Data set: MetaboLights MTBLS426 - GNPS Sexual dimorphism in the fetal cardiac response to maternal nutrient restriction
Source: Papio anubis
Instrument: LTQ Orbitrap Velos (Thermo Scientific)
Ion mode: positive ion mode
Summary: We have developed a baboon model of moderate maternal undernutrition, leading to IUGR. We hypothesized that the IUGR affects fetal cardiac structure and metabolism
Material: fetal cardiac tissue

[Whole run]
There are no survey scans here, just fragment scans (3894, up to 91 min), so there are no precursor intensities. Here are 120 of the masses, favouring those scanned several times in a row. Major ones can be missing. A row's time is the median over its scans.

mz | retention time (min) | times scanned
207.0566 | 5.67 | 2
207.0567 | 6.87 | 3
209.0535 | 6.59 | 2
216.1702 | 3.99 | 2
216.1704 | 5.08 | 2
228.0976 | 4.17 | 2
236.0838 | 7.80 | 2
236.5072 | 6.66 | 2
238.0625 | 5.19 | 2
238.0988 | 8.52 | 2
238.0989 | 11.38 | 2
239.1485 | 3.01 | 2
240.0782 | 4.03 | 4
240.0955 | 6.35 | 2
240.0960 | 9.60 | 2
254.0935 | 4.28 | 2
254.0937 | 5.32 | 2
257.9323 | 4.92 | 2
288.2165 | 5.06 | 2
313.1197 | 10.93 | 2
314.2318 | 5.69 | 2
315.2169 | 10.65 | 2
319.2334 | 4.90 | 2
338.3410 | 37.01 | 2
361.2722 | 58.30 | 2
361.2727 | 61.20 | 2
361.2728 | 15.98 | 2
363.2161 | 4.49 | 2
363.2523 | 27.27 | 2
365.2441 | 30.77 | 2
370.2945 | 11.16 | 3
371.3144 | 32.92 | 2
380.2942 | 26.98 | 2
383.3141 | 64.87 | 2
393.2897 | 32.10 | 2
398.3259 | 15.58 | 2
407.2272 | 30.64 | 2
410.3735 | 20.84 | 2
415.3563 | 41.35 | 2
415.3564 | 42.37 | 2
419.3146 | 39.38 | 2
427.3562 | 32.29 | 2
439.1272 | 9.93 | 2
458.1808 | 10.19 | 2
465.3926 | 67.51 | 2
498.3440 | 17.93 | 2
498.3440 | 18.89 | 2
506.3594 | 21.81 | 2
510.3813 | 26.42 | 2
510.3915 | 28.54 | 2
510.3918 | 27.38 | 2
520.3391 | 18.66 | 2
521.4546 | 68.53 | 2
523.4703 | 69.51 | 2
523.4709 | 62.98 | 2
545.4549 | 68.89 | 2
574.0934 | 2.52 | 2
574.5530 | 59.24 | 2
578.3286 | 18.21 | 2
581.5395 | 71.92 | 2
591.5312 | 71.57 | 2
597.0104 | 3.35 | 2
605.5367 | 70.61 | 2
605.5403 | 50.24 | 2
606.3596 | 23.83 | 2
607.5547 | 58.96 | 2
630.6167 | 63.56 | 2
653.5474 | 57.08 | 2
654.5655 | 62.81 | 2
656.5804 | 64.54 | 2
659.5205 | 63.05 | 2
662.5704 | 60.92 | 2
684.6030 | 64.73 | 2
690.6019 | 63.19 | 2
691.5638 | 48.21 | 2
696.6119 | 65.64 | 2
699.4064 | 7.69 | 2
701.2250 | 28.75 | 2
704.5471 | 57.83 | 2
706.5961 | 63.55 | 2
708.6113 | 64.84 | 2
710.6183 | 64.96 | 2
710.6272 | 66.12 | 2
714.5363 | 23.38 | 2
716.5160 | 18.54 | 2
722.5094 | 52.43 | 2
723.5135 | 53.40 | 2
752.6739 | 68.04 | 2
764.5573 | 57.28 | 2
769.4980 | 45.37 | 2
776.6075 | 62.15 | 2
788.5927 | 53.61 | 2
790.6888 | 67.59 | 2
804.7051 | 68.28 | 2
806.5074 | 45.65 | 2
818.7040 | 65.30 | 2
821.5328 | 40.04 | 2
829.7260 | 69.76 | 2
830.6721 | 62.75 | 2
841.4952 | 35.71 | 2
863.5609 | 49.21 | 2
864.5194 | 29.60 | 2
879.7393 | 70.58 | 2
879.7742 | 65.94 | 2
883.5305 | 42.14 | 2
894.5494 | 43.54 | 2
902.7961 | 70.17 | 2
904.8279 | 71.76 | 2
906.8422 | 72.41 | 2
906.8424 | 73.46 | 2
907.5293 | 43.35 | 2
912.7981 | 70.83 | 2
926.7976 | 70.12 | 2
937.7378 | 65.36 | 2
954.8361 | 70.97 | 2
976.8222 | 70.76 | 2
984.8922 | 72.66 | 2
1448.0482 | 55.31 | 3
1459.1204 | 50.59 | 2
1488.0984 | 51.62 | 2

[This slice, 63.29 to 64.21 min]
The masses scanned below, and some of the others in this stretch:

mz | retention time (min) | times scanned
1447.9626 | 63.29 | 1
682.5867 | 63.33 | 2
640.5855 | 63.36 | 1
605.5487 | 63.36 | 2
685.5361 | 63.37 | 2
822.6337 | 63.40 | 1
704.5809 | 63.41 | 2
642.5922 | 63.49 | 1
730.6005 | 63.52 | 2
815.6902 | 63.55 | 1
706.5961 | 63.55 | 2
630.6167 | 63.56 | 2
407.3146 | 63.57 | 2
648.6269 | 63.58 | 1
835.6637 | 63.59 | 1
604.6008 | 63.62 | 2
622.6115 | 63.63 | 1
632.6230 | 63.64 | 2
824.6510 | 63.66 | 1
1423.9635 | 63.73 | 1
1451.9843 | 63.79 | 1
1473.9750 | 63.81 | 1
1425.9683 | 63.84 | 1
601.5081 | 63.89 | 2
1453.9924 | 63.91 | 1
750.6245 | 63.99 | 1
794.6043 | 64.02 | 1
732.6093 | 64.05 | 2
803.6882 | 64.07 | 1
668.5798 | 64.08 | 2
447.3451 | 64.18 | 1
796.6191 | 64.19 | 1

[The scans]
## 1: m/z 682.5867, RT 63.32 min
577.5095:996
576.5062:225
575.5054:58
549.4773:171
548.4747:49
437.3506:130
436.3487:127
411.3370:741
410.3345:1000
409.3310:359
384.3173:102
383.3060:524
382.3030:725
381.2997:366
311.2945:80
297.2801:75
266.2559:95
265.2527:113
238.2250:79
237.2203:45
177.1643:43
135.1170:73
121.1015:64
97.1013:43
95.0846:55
Best ion formula, uncertain: C41H78NO6+. The selected precursor is its M+2 isotope peak.

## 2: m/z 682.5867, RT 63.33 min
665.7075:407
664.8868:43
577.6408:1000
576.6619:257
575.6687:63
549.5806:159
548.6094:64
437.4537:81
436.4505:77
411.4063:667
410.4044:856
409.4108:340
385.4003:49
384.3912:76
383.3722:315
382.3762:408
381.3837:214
Best ion formula, uncertain: C41H78NO6+. The selected precursor is its M+2 isotope peak.

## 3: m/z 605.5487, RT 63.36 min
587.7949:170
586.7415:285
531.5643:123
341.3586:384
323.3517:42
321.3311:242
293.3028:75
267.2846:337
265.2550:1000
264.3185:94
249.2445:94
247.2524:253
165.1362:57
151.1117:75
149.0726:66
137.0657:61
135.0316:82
Best ion formula, uncertain: C39H73O4+.

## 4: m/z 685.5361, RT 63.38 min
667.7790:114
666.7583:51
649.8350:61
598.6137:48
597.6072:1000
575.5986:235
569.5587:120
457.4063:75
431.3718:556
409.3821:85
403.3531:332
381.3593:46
The ion is C41H74NaO6+. This scan alone may not settle the call.

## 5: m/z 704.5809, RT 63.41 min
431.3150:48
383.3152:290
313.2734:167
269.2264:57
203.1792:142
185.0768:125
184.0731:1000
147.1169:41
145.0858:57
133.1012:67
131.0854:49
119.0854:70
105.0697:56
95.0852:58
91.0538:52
Small ions: 145.0858 C7H13O3+, 133.1012 C10H13+, 119.0854 C9H11+, 105.0697 C8H9+, 95.0852 C7H11+, 91.0538 C7H7+.

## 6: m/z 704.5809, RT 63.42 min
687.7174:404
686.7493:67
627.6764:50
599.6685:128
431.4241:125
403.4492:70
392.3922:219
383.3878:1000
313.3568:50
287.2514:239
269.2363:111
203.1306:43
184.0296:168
Best ion formula, uncertain: C43H78NO6+.

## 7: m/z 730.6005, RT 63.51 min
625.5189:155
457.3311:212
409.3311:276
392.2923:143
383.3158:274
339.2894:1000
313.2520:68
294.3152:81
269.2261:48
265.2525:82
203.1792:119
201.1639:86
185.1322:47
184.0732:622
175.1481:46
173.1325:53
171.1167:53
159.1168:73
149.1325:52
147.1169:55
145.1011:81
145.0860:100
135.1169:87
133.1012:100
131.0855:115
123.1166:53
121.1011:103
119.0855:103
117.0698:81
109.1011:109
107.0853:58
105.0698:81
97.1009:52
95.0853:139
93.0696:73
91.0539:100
Small ions: 173.1325 C13H17+, 171.1167 C13H15+, 159.1168 C12H15+, 149.1325 C11H17+, 147.1169 C11H15+, 145.1011 C11H13+, 145.0860 C7H13O3+, 135.1169 C10H15+, 133.1012 C10H13+, 131.0855 C10H11+, 123.1166 C9H15+, 121.1011 C9H13+, 119.0855 C9H11+, 117.0698 C9H9+, 109.1011 C8H13+, 107.0853 C8H11+, 105.0698 C8H9+, 97.1009 C7H13+, 95.0853 C7H11+, 93.0696 C7H9+, 91.0539 C7H7+.

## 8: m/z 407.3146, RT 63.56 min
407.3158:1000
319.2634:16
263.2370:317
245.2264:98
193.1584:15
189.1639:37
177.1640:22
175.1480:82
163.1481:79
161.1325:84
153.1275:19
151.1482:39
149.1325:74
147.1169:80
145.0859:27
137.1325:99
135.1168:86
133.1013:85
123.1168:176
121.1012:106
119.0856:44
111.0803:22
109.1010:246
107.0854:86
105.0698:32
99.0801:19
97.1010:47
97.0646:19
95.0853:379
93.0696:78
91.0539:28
Best ion formula, uncertain: C25H43O4+.
Assigned peaks: 407.3158: precursor; 319.2634: C21H35O2+ loss of C4H8O2; 263.2370: C18H31O+; 245.2264: C18H29+; 193.1584: C13H21O+; 189.1639: C14H21+; 177.1640: C13H21+; 175.1480: C13H19+; 163.1481: C12H19+; 161.1325: C12H17+; 153.1275: C10H17O+; 151.1482: C11H19+; 149.1325: C11H17+; 147.1169: C11H15+; 145.0859: C7H13O3+; 137.1325: C10H17+; 135.1168: C10H15+; 133.1013: C10H13+; 123.1168: C9H15+; 121.1012: C9H13+; 119.0856: C9H11+; 111.0803: C7H11O+; 109.1010: C8H13+; 107.0854: C8H11+; 105.0698: C8H9+; 99.0801: C6H11O+; 97.1010: C7H13+; 97.0646: C6H9O+; 95.0853: C7H11+; 93.0696: C7H9+; 91.0539: C7H7+

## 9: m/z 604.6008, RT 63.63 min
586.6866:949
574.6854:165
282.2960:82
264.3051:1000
The ion is C40H78NO2+. This scan alone may not settle the call. Much of the strong signal is not assigned to this ion.

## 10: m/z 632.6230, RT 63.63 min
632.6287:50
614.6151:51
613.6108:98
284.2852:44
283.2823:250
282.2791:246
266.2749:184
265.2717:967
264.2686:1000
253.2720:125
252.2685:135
Best ion formula, uncertain: C42H80NO2+. The selected precursor is its M+2 isotope peak.

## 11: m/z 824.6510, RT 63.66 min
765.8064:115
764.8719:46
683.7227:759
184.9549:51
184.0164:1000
Tentatively the lipid PC O-40:4 (C48H90NO7P, [M+H]+). Estimated probability 0.51.
Assigned peaks: 184.0164: C7H7NO3P+

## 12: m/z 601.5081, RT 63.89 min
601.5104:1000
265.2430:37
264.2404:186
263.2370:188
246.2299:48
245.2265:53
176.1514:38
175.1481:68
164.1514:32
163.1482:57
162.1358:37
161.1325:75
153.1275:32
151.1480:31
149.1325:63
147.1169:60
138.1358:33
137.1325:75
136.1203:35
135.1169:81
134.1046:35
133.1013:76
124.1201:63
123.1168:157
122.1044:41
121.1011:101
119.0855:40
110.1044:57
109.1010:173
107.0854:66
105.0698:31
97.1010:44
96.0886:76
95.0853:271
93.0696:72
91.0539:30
Small ions: 163.1482 C12H19+, 161.1325 C12H17+, 153.1275 C10H17O+, 151.1480 C11H19+, 149.1325 C11H17+, 147.1169 C11H15+, 137.1325 C10H17+, 135.1169 C10H15+, 133.1013 C10H13+, 123.1168 C9H15+, 121.1011 C9H13+, 119.0855 C9H11+, 109.1010 C8H13+, 107.0854 C8H11+, 105.0698 C8H9+, 97.1010 C7H13+, 95.0853 C7H11+, 93.0696 C7H9+, 91.0539 C7H7+.

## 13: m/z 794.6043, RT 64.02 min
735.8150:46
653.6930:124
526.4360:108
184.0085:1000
Best ion formula, uncertain: C46H85NO7P+.

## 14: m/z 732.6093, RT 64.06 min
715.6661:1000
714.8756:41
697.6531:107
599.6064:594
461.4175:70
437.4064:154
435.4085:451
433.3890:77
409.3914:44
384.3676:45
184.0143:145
The ion is C45H82NO6+. This scan alone may not settle the call. Much of the strong signal is not assigned to this ion.

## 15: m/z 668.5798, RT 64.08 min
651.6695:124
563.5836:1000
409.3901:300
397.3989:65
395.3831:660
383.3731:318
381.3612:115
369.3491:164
The ion is C40H78NO6+. This scan alone may not settle the call.

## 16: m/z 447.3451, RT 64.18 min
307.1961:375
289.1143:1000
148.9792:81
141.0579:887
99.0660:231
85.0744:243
Best ion formula, uncertain: C28H47O4+. This scan alone may not settle the call. Much of the strong signal is not assigned to this ion.

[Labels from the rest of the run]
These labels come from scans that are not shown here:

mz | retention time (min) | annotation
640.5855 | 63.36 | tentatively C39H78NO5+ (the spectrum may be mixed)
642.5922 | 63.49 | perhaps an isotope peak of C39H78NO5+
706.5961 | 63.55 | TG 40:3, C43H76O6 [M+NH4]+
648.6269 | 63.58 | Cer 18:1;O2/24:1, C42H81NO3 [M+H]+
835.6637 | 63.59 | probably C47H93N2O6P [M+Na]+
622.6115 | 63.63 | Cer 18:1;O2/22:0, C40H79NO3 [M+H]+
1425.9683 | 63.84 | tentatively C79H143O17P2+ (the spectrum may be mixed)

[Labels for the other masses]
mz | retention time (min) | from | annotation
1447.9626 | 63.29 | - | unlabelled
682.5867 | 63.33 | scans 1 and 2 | perhaps an isotope peak of C41H78NO6+
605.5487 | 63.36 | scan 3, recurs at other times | tentatively C39H73O4+ (perhaps background, or a peak's tail)
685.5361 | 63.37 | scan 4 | probably C41H74NaO6+
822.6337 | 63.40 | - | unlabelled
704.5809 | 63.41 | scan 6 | tentatively C43H78NO6+
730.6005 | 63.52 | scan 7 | unlabelled
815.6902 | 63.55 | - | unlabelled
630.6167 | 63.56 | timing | probably [M+H-H2O]+ of the molecule that gives 648.6269 (Cer 18:1;O2/24:1)
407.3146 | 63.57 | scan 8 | tentatively C25H43O4+
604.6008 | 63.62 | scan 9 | probably C40H78NO2+ (the spectrum may be mixed)
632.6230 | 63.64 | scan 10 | perhaps an isotope peak of C42H80NO2+
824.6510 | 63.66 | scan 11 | tentatively PC O-40:4, C48H90NO7P [M+H]+
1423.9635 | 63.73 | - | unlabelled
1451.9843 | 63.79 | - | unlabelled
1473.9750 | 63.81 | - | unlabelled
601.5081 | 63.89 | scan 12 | unlabelled
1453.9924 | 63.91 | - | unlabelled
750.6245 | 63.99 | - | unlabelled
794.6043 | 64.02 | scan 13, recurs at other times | tentatively C46H85NO7P+ (perhaps background, or a peak's tail)
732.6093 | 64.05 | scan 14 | probably C45H82NO6+ (the spectrum may be mixed)
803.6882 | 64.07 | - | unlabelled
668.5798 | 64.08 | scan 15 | probably C40H78NO6+
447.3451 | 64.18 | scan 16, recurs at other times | tentatively C28H47O4+ (the spectrum may be mixed) (perhaps background, or a peak's tail)
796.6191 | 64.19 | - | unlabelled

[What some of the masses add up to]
- At 63.58 min, 2 masses probably come from one molecule, Cer 18:1;O2/24:1 (C42H81NO3): 648.6269 [M+H]+ and 630.6167 [M+H-H2O]+.